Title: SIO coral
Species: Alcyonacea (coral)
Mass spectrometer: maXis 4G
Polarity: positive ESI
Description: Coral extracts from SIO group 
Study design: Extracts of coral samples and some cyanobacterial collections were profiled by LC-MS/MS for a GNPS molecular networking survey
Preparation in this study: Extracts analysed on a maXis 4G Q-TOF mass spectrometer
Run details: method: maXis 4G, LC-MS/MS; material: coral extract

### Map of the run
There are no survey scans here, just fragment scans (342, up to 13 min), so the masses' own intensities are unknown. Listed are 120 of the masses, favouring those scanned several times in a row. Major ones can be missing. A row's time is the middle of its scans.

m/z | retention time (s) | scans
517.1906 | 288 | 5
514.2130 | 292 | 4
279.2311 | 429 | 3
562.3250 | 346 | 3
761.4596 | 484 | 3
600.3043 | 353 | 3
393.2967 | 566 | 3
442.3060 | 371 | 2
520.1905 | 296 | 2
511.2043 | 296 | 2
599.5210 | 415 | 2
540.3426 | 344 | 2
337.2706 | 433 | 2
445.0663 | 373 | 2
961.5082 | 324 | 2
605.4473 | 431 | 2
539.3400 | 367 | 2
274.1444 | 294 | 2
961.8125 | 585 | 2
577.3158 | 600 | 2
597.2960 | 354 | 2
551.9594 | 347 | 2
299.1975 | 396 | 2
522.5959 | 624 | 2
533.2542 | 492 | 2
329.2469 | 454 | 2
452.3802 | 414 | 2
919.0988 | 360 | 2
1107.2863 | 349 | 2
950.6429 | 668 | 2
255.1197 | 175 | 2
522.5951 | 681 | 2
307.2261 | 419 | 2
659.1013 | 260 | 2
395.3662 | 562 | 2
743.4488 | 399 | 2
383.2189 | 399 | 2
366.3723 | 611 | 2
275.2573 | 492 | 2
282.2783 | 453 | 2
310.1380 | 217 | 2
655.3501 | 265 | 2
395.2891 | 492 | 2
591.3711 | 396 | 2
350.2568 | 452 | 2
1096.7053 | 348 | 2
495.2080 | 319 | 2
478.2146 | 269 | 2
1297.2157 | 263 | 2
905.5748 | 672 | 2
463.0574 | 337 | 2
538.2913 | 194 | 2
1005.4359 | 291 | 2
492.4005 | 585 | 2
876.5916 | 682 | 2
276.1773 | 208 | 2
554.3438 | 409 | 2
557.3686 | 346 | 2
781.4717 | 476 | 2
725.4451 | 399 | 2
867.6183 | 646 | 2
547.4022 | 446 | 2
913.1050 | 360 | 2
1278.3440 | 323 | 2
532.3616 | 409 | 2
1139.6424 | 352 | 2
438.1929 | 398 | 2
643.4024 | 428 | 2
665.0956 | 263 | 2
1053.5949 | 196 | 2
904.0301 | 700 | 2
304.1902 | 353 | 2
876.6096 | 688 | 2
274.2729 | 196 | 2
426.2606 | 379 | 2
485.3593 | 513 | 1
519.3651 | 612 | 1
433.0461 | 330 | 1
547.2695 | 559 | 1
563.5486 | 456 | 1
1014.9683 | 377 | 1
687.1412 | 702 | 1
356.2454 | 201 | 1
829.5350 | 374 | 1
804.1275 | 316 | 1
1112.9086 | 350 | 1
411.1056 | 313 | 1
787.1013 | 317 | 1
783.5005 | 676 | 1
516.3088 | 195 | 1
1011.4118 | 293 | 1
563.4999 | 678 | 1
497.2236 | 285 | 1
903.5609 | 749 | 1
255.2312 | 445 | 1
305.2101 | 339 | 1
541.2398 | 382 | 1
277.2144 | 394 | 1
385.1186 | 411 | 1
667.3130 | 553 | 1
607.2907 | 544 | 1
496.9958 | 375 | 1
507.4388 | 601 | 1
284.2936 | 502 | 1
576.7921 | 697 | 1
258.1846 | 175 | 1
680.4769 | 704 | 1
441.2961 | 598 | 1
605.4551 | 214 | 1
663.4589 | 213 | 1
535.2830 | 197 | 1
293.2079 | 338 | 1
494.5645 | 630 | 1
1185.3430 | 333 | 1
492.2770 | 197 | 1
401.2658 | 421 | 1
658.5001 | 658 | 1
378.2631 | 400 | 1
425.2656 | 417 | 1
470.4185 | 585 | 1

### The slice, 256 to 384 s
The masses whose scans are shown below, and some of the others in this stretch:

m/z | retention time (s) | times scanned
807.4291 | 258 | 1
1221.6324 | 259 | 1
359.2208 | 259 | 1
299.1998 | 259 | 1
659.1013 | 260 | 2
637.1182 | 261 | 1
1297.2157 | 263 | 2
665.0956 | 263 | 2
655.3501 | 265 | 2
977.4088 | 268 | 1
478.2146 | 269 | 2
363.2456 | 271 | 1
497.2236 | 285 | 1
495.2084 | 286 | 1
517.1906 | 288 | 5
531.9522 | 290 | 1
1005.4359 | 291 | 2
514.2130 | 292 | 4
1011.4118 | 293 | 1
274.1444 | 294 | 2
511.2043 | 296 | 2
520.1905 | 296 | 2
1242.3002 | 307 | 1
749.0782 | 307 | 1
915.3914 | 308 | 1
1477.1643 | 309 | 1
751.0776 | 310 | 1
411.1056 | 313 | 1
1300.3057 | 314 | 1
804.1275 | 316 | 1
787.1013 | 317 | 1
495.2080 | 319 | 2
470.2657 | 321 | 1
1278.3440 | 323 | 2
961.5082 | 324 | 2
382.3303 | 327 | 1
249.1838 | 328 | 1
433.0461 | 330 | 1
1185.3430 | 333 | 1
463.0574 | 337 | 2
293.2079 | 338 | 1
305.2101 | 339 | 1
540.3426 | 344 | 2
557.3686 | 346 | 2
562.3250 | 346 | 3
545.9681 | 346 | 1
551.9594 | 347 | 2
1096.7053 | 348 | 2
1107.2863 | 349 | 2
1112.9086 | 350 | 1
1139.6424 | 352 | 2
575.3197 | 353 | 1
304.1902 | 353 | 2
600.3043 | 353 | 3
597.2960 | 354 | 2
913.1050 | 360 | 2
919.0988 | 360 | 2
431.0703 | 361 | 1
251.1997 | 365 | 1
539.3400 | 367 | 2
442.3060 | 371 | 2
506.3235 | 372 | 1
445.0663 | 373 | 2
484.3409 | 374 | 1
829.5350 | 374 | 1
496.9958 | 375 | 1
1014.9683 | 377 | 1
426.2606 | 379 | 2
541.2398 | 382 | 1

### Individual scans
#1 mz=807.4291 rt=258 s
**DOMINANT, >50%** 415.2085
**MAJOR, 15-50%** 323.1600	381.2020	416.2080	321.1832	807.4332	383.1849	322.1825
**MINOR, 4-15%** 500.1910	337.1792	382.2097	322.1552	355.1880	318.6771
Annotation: Composition C44H64NaO12+; not identified further. (p = 0.98).
Peaks: 323.1600 = C19H24NaO3+; 337.1792 = C22H25O3+; 381.2020 = C22H30NaO4+; 383.1849 = C23H27O5+; 807.4332 = C44H64NaO12+ precursor

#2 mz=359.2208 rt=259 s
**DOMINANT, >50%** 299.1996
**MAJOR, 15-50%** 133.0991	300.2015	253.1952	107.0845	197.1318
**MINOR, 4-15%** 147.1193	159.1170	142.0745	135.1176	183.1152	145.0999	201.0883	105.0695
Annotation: Composition C22H31O4+; not identified further. (p = 0.99).
Peaks: 105.0695 = C8H9+; 107.0845 = C8H11+; 145.0999 = C11H13+; 159.1170 = C12H15+; 183.1152 = C14H15+; 197.1318 = C15H17+; 253.1952 = C19H25+; 299.1996 = C20H27O2+ (loss of C2H4O2)

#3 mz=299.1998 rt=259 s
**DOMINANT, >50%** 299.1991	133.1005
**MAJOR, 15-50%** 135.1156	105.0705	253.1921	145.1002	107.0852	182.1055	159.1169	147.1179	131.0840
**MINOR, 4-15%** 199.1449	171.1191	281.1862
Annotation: Composition C20H27O2+; not identified further.

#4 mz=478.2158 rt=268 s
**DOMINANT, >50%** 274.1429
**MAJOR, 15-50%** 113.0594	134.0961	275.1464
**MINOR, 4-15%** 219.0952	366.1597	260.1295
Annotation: By mass alone: 134.0961 C9H12N+, 113.0594 C6H9O2+. Candidate ion formulas, none certain: C27H32N3O3S+, score 0.18. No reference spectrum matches.

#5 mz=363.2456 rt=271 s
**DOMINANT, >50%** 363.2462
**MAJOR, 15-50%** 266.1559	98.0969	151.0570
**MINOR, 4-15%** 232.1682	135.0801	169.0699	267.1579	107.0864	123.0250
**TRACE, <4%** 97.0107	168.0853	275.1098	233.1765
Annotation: Ion C21H35N2OS+, likely [M+H]+ of C21H34N2OS; structure open. (p = 0.77).
Peaks: 97.0107 = C5H5S+; 98.0969 = C6H12N+; 123.0250 = C7H7S+; 135.0801 = C9H11O+; 151.0570 = C9H11S+; 232.1682 = C15H22NO+; 266.1559 = C15H24NOS+ (loss of C6H11N); 363.2462 = C21H35N2OS+ precursor

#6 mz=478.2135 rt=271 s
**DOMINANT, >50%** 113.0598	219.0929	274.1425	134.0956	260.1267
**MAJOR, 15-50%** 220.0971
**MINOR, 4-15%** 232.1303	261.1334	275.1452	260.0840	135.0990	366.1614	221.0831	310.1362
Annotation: By mass alone: 134.0956 C9H12N+, 113.0598 C6H9O2+. Formula: undetermined. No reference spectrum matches.

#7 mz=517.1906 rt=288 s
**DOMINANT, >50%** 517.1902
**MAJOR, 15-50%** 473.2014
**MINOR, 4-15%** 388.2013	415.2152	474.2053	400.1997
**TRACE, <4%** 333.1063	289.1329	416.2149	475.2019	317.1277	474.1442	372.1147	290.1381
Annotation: Losses from the precursor: CO2 to 473.2014. Formula: undetermined. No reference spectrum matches.

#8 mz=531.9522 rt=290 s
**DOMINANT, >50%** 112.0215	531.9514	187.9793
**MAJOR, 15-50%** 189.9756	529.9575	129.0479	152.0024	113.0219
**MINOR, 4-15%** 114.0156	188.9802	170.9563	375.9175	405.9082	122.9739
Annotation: Best ion formula, uncertain: C15H15BrN7O4S3+. (p = 0.51).
Peaks: 112.0215 = C5H6NS+; 113.0219 = C3H3N3O2+•; 122.9739 = C2H3O4S+; 129.0479 = C5H9N2S+; 189.9756 = C6H6O3S2+•; 405.9082 = C10H9BrN5O2S3+; 531.9514 = C15H15BrN7O4S3+ precursor

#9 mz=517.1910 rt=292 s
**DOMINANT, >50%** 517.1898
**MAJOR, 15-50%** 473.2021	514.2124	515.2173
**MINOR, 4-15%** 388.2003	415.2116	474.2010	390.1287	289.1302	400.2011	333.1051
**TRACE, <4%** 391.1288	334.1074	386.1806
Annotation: Losses from the precursor: CO2 to 473.2021. Formula: undetermined. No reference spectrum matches.

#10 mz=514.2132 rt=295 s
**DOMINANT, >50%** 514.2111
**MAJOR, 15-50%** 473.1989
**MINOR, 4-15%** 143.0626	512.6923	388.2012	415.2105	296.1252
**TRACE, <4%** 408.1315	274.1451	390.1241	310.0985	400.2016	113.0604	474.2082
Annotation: Formula: undetermined. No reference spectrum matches.

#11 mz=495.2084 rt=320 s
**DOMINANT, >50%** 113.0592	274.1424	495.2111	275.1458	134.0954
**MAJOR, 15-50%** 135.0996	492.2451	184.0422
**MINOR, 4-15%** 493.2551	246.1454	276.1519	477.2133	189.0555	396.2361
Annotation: By mass alone: 134.0954 C9H12N+. Formula: undetermined. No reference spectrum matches.

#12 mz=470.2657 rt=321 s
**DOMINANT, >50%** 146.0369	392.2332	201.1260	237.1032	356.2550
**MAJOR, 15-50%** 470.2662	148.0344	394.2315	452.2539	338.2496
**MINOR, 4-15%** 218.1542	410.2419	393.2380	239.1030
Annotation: [M+H]+ of C25H40ClNO5; best candidate, uncertain: Luquilloamide F, CC(=O)OC1C(C)C(C)(O)C(C(=CCl)CCNC(=O)CCC=CC(C)(C)C)C(=O)C1(C)C. (p = 0.61).
Peaks: 146.0369 = C6H9ClNO+; 201.1260 = C14H17O+; 218.1542 = C14H20NO+; 237.1032 = C14H18ClO+; 239.1030 = C10H20ClO4+; 392.2332 = C23H35ClNO2+ (loss of C2H6O3); 452.2539 = C25H39ClNO4+ (loss of H2O); 470.2662 = C25H41ClNO5+ precursor
Chance of each structure for C25H40ClNO5 [M+H]+: 61% Luquilloamide F, CC(=O)OC1C(C)C(C)(O)C(C(=CCl)CCNC(=O)CCC=CC(C)(C)C)C(=O)C1(C)C; 39% none of these

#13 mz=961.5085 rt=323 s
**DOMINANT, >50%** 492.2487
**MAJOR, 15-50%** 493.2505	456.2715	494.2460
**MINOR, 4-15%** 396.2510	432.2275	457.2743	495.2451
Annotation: Comes out with scan 12, and together they fit one molecule, C25H40ClNO5, as [M+H]+ there and [2M+Na]+ here. [2M+Na]+ of C25H40ClNO5; best candidate, uncertain: Luquilloamide F, CC(=O)OC1C(C)C(C)(O)C(C(=CCl)CCNC(=O)CCC=CC(C)(C)C)C(=O)C1(C)C. Another ion of the same compound would help confirm this. (p = 0.54)

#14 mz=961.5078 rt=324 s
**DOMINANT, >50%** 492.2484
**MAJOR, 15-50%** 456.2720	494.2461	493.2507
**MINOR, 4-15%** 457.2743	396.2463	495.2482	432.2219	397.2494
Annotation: Comes out with scan 12, and the two masses fit one molecule, C25H40ClNO5, as [M+H]+ there and [2M+Na]+ here. [2M+Na]+ of C25H40ClNO5; best candidate, uncertain: Luquilloamide F, CC(=O)OC1C(C)C(C)(O)C(C(=CCl)CCNC(=O)CCC=CC(C)(C)C)C(=O)C1(C)C. Another ion of the same compound would help confirm this. (p = 0.54)

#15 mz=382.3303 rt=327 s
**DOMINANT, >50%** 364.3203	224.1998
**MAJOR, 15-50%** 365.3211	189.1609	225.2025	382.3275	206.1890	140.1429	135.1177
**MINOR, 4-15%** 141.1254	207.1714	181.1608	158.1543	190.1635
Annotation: Ion C23H44NO3+, likely [M+H]+ of C23H43NO3; structure open. (p = 0.77).
Peaks: 140.1429 = C9H18N+; 158.1543 = C9H20NO+; 206.1890 = C14H24N+; 224.1998 = C14H26NO+; 364.3203 = C23H42NO2+ (loss of H2O); 382.3275 = C23H44NO3+ precursor

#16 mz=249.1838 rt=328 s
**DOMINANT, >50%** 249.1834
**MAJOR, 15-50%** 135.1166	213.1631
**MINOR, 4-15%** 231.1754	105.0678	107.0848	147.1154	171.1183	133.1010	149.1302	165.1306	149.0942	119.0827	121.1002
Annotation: Losses from the precursor: 2 H2O to 213.1631. By mass alone: 135.1166 C10H15+, 133.1010 C10H13+, 121.1002 C9H13+, 107.0848 C8H11+. Formula: undetermined. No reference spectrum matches.

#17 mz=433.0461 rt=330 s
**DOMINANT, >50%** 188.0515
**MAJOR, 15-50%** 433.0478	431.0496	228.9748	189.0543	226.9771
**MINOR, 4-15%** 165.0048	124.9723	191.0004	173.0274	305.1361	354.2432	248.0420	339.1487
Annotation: Candidate ion formulas, none certain: C20H12F3N2O4S+, score 0.53. The first would be C20H11F3N2O4S as [M+H]+. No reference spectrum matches.

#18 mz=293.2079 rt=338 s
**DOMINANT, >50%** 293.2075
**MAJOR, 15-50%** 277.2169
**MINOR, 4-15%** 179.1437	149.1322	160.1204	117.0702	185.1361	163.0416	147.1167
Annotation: Formula: undetermined. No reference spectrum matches.

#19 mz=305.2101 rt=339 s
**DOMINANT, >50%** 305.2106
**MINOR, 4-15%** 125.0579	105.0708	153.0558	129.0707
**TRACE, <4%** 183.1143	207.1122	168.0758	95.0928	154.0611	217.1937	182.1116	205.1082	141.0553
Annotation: Formula: undetermined. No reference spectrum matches.

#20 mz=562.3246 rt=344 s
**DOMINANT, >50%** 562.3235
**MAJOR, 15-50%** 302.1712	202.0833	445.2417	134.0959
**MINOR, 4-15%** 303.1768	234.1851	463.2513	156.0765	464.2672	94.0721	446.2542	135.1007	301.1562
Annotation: Ion C31H45N3NaO5+, likely [M+Na]+ of C31H45N3O5; structure open. Another ion of the same compound would help confirm this. (p = 0.91).
Peaks: 134.0959 = C9H12N+; 156.0765 = C6H10N3O2+; 202.0833 = C10H13NNaO2+; 234.1851 = C15H24NO+; 562.3235 = C31H45N3NaO5+ precursor

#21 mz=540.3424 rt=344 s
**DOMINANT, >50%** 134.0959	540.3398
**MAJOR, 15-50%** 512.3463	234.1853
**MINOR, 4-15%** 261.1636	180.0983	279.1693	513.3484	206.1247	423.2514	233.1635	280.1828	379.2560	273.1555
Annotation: Comes out with scan 20, and together they fit one molecule, C31H45N3O5, as [M+Na]+ there and [M+H]+ here. So this ion is probably C31H46N3O5+.
Peaks: 134.0959 = C9H12N+; 233.1635 = C14H21N2O+; 234.1853 = C15H24NO+; 261.1636 = C20H21+; 279.1693 = C15H23N2O3+; 379.2560 = C21H35N2O4+; 423.2514 = C27H35O4+; 512.3463 = C30H46N3O4+ (loss of CO); 540.3398 = C31H46N3O5+ precursor

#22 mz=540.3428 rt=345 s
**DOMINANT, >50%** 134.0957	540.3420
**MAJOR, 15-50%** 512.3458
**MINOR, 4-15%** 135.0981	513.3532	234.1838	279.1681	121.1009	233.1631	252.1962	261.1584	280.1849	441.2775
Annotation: Appears at about the same time as scan 20, and the two masses fit one molecule, C31H45N3O5, as [M+Na]+ there and [M+H]+ here. So this ion is probably C31H46N3O5+.
Peaks: 121.1009 = C9H13+; 134.0957 = C9H12N+; 233.1631 = C14H21N2O+; 234.1838 = C15H24NO+; 252.1962 = C15H26NO2+; 261.1584 = C15H21N2O2+; 279.1681 = C15H23N2O3+; 280.1849 = C11H26N3O5+; 512.3458 = C30H46N3O4+ (loss of CO); 540.3420 = C31H46N3O5+ precursor

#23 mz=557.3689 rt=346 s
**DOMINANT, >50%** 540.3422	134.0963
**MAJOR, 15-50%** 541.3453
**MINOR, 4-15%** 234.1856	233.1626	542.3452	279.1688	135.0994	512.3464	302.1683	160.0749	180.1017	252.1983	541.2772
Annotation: Comes out with scan 20, and together they fit one molecule, C31H45N3O5, as [M+Na]+ there and [M+NH4]+ here. The ion is then C31H49N4O5+.
Peaks: 134.0963 = C9H12N+; 160.0749 = C10H10NO+; 180.1017 = C10H14NO2+; 234.1856 = C15H24NO+; 279.1688 = C15H23N2O3+; 512.3464 = C30H46N3O4+ (loss of CH3NO); 540.3422 = C31H46N3O5+ (loss of NH3)

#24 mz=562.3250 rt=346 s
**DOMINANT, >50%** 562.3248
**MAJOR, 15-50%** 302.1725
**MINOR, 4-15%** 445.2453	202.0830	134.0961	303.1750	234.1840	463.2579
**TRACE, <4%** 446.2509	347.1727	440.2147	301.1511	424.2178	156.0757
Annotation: Ion C31H45N3NaO5+, likely [M+Na]+ of C31H45N3O5; structure open. Another ion of the same compound would help confirm this. (p = 0.92).
Peaks: 134.0961 = C9H12N+; 156.0757 = C6H10N3O2+; 202.0830 = C10H13NNaO2+; 234.1840 = C15H24NO+; 301.1511 = C15H22N2NaO3+; 424.2178 = C22H31N3NaO4+; 463.2579 = C28H35N2O4+; 562.3248 = C31H45N3NaO5+ precursor

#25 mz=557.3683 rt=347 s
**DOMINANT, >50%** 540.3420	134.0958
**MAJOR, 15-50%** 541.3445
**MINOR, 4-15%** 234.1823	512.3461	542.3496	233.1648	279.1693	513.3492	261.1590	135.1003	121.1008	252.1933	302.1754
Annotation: Elutes with scan 20, and together they fit one molecule, C31H45N3O5, as [M+Na]+ there and [M+NH4]+ here. That would make the ion C31H49N4O5+.
Peaks: 121.1008 = C9H13+; 134.0958 = C9H12N+; 233.1648 = C14H21N2O+; 261.1590 = C15H21N2O2+; 279.1693 = C15H23N2O3+; 302.1754 = C18H24NO3+; 512.3461 = C30H46N3O4+ (loss of CH3NO); 540.3420 = C31H46N3O5+ (loss of NH3)

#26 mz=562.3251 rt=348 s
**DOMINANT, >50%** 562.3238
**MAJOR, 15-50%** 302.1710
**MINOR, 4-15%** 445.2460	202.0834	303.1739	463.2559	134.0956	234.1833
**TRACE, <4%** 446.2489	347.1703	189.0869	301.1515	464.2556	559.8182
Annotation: Ion C31H45N3NaO5+, likely [M+Na]+ of C31H45N3O5; structure open. Another ion of the same compound would help confirm this. (p = 0.89).
Peaks: 134.0956 = C9H12N+; 189.0869 = C7H13N2O4+; 202.0834 = C10H13NNaO2+; 301.1515 = C15H22N2NaO3+; 347.1703 = C20H24N2NaO2+; 562.3238 = C31H45N3NaO5+ precursor

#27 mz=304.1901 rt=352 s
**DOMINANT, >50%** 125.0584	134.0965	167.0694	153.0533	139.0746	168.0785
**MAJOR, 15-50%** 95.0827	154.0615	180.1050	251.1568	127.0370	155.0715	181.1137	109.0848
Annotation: Best ion formula, uncertain: C18H26NO3+. (p = 0.79).
Peaks: 125.0584 = C7H9O2+; 134.0965 = C9H12N+; 139.0746 = C8H11O2+; 153.0533 = C8H9O3+; 154.0615 = C8H10O3+•; 155.0715 = C11H9N+•; 167.0694 = C9H11O3+; 168.0785 = C9H12O3+•

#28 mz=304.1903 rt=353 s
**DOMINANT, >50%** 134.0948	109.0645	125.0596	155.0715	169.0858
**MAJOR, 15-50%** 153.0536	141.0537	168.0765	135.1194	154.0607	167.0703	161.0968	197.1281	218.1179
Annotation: Best ion formula, uncertain: C18H26NO3+.

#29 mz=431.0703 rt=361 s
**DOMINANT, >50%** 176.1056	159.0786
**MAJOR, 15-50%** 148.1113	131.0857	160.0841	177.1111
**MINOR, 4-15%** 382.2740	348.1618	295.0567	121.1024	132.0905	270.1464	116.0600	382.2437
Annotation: By mass alone: 148.1113 C10H14N+, 131.0857 C10H11+. Formula: undetermined. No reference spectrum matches.

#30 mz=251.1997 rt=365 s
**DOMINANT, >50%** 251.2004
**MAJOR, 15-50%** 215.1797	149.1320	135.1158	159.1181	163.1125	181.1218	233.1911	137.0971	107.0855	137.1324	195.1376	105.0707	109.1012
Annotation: Composition C16H27O2+; not identified further. (p = 0.99).
Peaks: 107.0855 = C8H11+; 109.1012 = C8H13+; 135.1158 = C10H15+; 137.1324 = C10H17+; 149.1320 = C11H17+; 181.1218 = C11H17O2+ (loss of C5H10); 195.1376 = C12H19O2+ (loss of C4H8); 215.1797 = C16H23+ (loss of 2 H2O); 251.2004 = C16H27O2+ precursor

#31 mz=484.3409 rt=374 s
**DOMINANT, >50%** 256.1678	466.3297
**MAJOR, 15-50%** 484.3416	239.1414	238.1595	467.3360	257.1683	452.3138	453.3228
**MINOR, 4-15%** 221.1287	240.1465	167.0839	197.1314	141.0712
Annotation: Best ion formula, uncertain: C30H46NO4+. (p = 0.55).
Peaks: 197.1314 = C15H17+; 238.1595 = C17H20N+; 239.1414 = C17H19O+; 256.1678 = C17H22NO+; 452.3138 = C29H42NO3+ (loss of CH4O); 453.3228 = C29H43NO3+•; 466.3297 = C30H44NO3+ (loss of H2O); 484.3416 = C30H46NO4+ precursor

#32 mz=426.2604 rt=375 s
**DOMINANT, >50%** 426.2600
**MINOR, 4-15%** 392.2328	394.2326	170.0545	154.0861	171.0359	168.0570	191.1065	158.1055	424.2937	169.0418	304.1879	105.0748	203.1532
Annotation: Losses from the precursor: CH4O to 394.2326. By mass alone: 154.0861 C8H12NO2+. Formula: undetermined. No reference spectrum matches.

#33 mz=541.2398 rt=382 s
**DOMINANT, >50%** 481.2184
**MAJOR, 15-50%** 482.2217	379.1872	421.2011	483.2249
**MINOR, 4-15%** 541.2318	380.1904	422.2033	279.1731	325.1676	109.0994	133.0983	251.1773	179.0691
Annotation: Ion C28H38NaO9+, likely [M+Na]+ of C28H38O9; structure open. (p = 0.82).
Peaks: 179.0691 = C10H11O3+; 279.1731 = C20H23O+; 379.1872 = C22H28NaO4+; 421.2011 = C26H29O5+; 481.2184 = C26H34NaO7+ (loss of C2H4O2)
Chance of each structure for C28H38O9 [M+Na]+: 22% C=C1C(=O)C23C(OC(C)=O)CC4C(C)(C)CCC(OC(C)=O)C4(C)C2C(OC(C)=O)CC1C3OC(C)=O; 10% C=C1C(=O)C23C(OC(C)=O)CC4C(C)(C)CCC(OC(C)=O)C4(C)C2CC(OC(C)=O)C1C3OC(C)=O; 9% C=C1C(=O)C23C(OC(C)=O)CC4C(C)(C)CCCC4(COC(C)=O)C2C(OC(C)=O)CC1C3OC(C)=O; 59% none of these

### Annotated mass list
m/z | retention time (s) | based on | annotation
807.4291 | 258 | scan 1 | C44H64NaO12+
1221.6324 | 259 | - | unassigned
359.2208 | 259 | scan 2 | C22H31O4+
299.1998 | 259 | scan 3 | probably C20H27O2+
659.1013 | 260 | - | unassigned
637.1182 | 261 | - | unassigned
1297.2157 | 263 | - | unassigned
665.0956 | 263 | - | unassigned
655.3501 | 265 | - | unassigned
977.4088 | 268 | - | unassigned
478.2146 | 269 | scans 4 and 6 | unassigned
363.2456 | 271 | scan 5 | probably C21H34N2OS [M+H]+
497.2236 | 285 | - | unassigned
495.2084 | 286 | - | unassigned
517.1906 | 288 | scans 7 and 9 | unassigned
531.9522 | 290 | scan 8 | tentatively C15H15BrN7O4S3+
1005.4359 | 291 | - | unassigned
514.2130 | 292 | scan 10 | unassigned
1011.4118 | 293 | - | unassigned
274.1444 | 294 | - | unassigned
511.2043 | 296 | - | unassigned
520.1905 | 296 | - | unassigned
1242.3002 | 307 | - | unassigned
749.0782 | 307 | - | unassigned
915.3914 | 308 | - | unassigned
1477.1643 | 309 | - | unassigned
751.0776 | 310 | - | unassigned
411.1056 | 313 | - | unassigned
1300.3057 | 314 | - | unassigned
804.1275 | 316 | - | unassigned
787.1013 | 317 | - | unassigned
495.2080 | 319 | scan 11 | unassigned
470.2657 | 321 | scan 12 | tentatively Luquilloamide F, C25H40ClNO5 [M+H]+
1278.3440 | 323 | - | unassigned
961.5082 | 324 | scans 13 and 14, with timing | probably [2M+Na]+ of the molecule that gives 470.2657 (tentatively Luquilloamide F)
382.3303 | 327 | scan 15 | probably C23H43NO3 [M+H]+
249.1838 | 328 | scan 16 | unassigned
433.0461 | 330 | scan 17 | unassigned
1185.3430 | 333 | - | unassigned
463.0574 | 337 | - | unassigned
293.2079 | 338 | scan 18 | unassigned
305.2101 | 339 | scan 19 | unassigned
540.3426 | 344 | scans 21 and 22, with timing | probably [M+H]+ of the molecule that gives 557.3686 (C31H45N3O5)
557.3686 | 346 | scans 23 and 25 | probably C31H45N3O5 [M+NH4]+
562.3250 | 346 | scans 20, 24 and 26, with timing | probably [M+Na]+ of the molecule that gives 557.3686 (C31H45N3O5)
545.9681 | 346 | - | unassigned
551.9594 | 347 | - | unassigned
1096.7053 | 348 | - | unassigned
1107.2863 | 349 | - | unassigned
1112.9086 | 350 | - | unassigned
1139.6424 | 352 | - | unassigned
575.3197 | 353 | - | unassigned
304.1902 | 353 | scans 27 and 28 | tentatively C18H26NO3+
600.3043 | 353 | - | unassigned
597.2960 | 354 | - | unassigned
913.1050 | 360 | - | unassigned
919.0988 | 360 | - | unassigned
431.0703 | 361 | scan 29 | unassigned
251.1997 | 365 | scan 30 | C16H27O2+
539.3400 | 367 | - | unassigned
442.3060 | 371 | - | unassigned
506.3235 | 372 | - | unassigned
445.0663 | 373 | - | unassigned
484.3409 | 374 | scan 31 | tentatively C30H46NO4+
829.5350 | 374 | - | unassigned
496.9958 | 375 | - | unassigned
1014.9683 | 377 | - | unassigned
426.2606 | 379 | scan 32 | unassigned
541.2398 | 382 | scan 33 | probably C28H38O9 [M+Na]+

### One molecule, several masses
- At 321 s, 2 masses probably come from one molecule, tentatively Luquilloamide F (C25H40ClNO5): 470.2657 [M+H]+ and 961.5082 [2M+Na]+.
- At 346 s, 3 masses probably come from one molecule, C31H45N3O5: 557.3686 [M+NH4]+, 540.3426 [M+H]+ and 562.3250 [M+Na]+.